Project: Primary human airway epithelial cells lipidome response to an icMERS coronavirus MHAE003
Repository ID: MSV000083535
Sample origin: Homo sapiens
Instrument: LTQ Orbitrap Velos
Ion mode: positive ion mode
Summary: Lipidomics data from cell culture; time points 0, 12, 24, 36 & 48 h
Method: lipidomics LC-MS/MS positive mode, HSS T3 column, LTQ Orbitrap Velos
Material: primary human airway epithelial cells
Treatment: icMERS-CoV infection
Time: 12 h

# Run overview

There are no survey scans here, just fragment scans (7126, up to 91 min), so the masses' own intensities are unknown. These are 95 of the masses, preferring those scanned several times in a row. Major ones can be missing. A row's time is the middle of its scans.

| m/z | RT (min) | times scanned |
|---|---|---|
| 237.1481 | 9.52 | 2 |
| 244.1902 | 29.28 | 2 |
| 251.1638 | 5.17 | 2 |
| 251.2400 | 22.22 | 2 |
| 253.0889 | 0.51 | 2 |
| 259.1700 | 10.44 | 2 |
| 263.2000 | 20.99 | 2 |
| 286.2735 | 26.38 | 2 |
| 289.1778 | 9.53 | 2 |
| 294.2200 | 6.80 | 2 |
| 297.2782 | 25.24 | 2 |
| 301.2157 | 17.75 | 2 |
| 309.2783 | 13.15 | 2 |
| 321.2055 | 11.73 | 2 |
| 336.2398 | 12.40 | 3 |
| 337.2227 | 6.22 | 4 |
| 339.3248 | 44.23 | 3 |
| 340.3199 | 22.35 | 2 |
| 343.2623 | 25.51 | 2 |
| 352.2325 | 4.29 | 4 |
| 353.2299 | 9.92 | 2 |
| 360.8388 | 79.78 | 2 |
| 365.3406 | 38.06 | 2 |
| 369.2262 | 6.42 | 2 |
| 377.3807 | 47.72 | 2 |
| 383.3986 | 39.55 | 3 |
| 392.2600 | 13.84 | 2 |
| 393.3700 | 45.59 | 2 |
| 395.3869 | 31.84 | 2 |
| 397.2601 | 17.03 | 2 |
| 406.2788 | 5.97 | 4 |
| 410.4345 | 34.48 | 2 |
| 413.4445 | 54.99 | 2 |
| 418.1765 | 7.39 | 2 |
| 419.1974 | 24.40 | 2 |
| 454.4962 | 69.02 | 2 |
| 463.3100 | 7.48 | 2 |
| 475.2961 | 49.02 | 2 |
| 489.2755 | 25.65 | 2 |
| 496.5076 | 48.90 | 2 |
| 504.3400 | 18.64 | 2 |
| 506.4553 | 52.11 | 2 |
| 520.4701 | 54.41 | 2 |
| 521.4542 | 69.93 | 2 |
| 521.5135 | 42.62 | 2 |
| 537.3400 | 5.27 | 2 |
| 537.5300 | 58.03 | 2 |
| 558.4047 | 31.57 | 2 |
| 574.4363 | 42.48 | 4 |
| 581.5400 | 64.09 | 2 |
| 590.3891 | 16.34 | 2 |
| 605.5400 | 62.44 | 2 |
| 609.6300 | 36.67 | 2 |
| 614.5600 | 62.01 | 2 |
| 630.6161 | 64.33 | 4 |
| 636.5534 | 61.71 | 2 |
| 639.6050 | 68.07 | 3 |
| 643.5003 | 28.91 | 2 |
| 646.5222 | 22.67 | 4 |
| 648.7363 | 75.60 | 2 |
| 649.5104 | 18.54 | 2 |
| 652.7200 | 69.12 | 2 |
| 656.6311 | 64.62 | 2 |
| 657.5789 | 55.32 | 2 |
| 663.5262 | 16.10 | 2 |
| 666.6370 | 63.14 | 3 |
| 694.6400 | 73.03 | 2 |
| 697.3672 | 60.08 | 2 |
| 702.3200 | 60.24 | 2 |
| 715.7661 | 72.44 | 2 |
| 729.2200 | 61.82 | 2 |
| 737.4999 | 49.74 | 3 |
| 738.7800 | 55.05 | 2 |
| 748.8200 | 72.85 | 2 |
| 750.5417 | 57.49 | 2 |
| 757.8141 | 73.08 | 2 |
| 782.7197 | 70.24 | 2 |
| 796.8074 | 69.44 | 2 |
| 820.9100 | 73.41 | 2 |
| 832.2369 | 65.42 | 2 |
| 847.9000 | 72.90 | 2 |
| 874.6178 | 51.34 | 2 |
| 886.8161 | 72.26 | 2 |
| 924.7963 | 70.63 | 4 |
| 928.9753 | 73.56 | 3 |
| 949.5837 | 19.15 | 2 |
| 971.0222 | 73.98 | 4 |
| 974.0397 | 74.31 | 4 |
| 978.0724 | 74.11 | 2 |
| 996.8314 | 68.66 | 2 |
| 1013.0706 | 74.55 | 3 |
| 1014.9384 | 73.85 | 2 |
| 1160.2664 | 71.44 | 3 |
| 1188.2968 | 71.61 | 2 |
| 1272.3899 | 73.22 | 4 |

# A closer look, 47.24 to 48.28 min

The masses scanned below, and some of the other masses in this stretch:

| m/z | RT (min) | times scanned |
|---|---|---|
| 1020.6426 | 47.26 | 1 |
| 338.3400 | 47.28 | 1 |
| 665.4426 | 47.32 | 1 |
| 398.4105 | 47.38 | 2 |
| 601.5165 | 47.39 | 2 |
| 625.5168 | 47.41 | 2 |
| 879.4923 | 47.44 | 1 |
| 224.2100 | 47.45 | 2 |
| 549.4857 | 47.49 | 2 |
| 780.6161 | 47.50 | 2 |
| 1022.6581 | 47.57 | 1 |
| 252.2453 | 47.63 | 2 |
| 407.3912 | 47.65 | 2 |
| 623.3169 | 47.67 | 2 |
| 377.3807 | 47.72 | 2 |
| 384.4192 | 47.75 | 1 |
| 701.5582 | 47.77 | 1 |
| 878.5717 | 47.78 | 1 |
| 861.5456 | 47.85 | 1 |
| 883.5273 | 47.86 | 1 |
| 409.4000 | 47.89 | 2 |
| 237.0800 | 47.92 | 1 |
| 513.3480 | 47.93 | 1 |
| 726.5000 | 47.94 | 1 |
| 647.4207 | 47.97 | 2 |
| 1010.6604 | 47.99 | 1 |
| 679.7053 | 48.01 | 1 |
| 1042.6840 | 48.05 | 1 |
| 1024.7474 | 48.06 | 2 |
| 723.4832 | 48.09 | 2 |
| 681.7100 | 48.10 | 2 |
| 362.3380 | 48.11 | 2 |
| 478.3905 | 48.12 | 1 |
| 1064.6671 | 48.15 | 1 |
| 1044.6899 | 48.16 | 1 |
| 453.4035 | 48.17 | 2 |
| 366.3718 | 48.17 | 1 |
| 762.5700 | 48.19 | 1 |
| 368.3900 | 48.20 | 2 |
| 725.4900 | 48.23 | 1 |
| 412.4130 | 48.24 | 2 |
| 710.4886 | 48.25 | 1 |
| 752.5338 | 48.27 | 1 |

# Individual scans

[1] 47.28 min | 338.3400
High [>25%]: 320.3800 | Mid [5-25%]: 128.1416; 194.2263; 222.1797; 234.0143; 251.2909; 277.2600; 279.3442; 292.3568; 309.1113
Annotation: Ion formula probably C22H44NO+. Much of the strong signal is not assigned to this ion.

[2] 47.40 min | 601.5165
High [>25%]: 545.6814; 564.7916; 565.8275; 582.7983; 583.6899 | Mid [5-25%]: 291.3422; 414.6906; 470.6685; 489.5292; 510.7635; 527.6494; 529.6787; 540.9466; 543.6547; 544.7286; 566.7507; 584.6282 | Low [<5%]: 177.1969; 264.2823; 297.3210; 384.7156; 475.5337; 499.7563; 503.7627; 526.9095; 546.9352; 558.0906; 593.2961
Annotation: The ion is C39H69O4+. A better scan would help confirm this. Much of the strong signal is not assigned to this ion.

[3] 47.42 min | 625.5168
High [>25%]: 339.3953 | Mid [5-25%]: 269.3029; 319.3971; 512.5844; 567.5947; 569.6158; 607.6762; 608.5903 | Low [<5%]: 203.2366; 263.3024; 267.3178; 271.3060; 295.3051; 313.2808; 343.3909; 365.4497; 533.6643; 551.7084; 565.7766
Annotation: The ion is C41H69O4+. A better scan would help confirm this.

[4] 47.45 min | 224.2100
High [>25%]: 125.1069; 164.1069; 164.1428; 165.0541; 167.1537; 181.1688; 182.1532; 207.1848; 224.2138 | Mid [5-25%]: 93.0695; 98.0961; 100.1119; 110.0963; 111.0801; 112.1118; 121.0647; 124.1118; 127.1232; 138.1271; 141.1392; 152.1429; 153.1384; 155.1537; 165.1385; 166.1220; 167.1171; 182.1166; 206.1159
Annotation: Ion formula probably C13H26N3+. This spectrum alone may not be enough to confirm it. (p = 0.77).
Peaks: 93.0695 C7H9+ | 98.0961 C6H12N+ | 100.1119 C6H14N+ | 110.0963 C7H12N+ | 112.1118 C7H14N+ | 124.1118 C8H14N+ | 125.1069 C7H13N2+ (C6H13N lost) | 127.1232 C7H15N2+ (C6H11N lost) | 138.1271 C9H16N+ (C4H10N2 lost) | 141.1392 C8H17N2+ (C5H9N lost) | 152.1429 C10H18N+ (C3H8N2 lost) | 153.1384 C9H17N2+ (C4H9N lost) | 155.1537 C9H19N2+ (C4H7N lost) | 164.1428 C11H18N+ (C2H8N2 lost) | 165.1385 C10H17N2+ (C3H9N lost) | 167.1537 C10H19N2+ (C3H7N lost) | 181.1688 C11H21N2+ (C2H5N lost) | 207.1848 C13H23N2+ (NH3 lost) | 224.2138 C13H26N3+ (precursor)

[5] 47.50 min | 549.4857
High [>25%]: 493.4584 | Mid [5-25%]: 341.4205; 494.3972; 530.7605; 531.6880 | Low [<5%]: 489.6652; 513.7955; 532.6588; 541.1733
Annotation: Likely formula C35H66O5 ([M+H-H2O]+, ion C35H65O4+). A better scan would help confirm this. (p = 0.85).
Peaks: 493.4584 C32H61O3+ (C3H4O lost)

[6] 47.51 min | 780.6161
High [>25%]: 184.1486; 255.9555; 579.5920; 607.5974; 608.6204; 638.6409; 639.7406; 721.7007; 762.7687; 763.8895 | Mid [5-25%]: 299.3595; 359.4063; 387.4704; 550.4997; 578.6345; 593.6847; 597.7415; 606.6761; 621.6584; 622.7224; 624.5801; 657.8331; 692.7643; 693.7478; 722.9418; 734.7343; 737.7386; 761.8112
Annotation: The ion is C42H86NO11+. A better scan would help confirm this. Much of the strong signal is not assigned to this ion.

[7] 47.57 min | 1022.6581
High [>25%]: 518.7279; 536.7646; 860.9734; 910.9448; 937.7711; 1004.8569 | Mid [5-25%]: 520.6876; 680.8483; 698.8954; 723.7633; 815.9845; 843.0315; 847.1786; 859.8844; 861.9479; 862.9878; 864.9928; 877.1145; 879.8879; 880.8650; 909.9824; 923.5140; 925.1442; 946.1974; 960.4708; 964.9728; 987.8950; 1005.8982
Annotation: Ion formula probably C52H96NO18+. A better scan would help confirm this. Much of the strong signal is not assigned to this ion.

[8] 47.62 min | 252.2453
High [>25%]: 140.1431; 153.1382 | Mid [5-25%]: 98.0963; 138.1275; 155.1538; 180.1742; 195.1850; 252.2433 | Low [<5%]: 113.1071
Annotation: No confident match or formula.

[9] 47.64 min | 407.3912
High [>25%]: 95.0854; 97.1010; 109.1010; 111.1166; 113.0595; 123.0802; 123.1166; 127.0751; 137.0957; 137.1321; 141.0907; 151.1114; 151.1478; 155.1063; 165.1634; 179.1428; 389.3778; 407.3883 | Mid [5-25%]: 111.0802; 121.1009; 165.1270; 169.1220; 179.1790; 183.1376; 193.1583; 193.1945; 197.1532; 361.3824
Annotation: Low-mass fragments fit 165.1634 C12H21+, 151.1478 C11H19+, 137.1321 C10H17+, 123.1166 C9H15+, 121.1009 C9H13+, 111.1166 C8H15+, 109.1010 C8H13+, 97.1010 C7H13+, 95.0854 C7H11+.

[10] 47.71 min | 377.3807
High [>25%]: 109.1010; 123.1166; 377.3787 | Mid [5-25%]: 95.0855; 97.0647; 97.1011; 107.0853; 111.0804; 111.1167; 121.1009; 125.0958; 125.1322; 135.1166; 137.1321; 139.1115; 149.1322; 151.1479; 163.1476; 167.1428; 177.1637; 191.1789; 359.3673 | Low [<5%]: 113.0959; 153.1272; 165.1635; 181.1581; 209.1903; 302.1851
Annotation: Low-mass fragments fit 165.1635 C12H21+, 163.1476 C12H19+, 151.1479 C11H19+, 149.1322 C11H17+, 137.1321 C10H17+, 135.1166 C10H15+, 125.1322 C9H17+, 123.1166 C9H15+, 121.1009 C9H13+, 111.1167 C8H15+, 109.1010 C8H13+, 107.0853 C8H11+, 97.1011 C7H13+, 95.0855 C7H11+.

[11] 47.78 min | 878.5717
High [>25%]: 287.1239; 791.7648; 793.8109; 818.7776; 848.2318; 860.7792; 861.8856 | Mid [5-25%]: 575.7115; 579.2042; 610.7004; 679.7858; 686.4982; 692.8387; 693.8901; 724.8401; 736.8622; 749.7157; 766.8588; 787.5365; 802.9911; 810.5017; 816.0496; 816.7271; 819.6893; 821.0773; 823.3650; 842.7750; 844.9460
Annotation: Ion formula probably C45H85NO13P+. Much of the strong signal is not assigned to this ion.

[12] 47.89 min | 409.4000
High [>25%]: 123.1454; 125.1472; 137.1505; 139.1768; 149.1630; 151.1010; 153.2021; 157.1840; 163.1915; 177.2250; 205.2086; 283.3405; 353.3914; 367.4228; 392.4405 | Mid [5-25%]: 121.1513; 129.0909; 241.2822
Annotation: The ion is C27H53O2+. A better scan would help confirm this. Much of the strong signal is not assigned to this ion.

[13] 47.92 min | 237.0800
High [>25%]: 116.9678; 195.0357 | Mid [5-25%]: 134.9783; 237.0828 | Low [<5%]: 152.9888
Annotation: Likely inorganic or metal-containing ion. (p = 0.93)

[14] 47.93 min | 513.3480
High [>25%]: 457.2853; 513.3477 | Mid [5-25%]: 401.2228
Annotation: Ion formula probably C32H50O3P+. (p = 0.72).
Peaks: 401.2228 C24H34O3P+ | 457.2853 C28H42O3P+ (C4H8 lost) | 513.3477 C32H50O3P+ (precursor)
Possible structures for C32H49O3P [M+H]+ (probability): 0.12 CC(C)COp1oc2c(C(C)(C)C)cc(C(C)(C)C)cc2c2cc(C(C)(C)C)cc(C(C)(C)C)c2o1 | 0.08 CCCCOp1oc2c(C(C)(C)C)cc(C(C)(C)C)cc2c2cc(C(C)(C)C)cc(C(C)(C)C)c2o1 (in silico) | 0.04 CC(C)COp1oc2c(CC(C)C)cc(CC(C)C)cc2c2cc(CC(C)C)cc(CC(C)C)c2o1 | 0.76 something else

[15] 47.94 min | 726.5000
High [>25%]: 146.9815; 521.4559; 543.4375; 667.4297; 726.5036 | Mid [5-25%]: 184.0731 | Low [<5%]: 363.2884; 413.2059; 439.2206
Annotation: Likely formula C38H74NO8P ([M+Na]+, ion C38H74NNaO8P+). (p = 0.87). Class: Glycerophospholipids.
Peaks: 146.9815 C2H5NaO4P+ | 667.4297 C35H65NaO8P+ (C3H9N lost) | 726.5036 C38H74NNaO8P+ (precursor)

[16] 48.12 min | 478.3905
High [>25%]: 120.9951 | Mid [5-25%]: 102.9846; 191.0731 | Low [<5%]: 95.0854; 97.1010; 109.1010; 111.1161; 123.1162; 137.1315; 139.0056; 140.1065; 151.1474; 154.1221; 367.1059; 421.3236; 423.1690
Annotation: Formula candidates: C26H56NO4S+ 0.19.

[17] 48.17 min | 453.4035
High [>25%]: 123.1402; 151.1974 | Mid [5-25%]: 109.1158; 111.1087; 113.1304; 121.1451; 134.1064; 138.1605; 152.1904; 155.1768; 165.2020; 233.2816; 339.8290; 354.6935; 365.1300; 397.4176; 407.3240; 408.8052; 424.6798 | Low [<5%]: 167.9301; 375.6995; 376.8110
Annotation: The ion is C27H53N2O3+. A better scan would help confirm this. Much of the strong signal is not assigned to this ion.

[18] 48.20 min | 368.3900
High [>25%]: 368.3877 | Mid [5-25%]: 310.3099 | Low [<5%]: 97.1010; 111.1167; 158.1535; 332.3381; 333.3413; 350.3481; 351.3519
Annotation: Low-mass fragments fit 111.1167 C8H15+, 97.1010 C7H13+.

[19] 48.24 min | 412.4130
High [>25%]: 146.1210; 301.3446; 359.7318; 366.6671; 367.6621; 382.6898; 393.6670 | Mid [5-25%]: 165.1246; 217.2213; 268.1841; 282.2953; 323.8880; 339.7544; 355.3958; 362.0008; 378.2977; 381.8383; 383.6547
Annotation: The ion is C26H54NO2+. A better scan would help confirm this. Much of the strong signal is not assigned to this ion.

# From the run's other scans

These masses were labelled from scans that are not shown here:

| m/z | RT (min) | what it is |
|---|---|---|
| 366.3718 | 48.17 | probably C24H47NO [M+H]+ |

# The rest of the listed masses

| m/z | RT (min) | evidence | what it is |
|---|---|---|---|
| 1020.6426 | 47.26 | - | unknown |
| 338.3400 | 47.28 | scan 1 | tentatively C22H44NO+ (the spectrum may be mixed) |
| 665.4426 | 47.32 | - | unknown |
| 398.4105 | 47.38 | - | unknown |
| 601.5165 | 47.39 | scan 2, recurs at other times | probably C39H69O4+ (the spectrum may be mixed) (perhaps background, or a peak's tail) |
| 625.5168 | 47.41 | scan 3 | probably C41H69O4+ |
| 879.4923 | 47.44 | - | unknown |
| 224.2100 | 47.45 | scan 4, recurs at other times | tentatively C13H26N3+ (perhaps background, or a peak's tail) |
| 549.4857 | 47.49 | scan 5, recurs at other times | probably C35H66O5 [M+H-H2O]+ (perhaps background, or a peak's tail) |
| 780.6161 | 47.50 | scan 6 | probably C42H86NO11+ (the spectrum may be mixed) |
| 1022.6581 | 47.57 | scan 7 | tentatively C52H96NO18+ (the spectrum may be mixed) |
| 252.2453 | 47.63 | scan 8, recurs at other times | unknown (perhaps background, or a peak's tail) |
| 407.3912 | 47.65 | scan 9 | unknown |
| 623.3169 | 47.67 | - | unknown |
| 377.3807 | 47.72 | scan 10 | unknown |
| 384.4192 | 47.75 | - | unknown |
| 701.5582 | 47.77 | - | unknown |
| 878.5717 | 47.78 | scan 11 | tentatively C45H85NO13P+ (the spectrum may be mixed) |
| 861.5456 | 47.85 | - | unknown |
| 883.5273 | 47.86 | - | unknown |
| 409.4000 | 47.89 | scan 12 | probably C27H53O2+ (the spectrum may be mixed) |
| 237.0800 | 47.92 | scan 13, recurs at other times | probably an inorganic or metal-containing ion (perhaps background, or a peak's tail) |
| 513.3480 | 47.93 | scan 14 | tentatively C32H50O3P+ |
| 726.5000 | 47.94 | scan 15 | probably C38H74NO8P [M+Na]+ |
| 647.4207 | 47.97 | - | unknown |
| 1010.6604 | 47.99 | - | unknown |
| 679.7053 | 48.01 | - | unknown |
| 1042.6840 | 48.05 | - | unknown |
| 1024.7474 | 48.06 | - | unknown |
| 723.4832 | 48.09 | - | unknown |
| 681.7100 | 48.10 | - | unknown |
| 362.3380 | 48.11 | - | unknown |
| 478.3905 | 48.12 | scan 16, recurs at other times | unknown (perhaps background, or a peak's tail) |
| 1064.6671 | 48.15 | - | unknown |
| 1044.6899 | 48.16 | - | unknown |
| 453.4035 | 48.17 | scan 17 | probably C27H53N2O3+ (the spectrum may be mixed) |
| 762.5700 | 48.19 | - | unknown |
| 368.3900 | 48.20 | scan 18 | unknown |
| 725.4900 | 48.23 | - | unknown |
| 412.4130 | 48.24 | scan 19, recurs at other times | probably C26H54NO2+ (the spectrum may be mixed) (perhaps background, or a peak's tail) |
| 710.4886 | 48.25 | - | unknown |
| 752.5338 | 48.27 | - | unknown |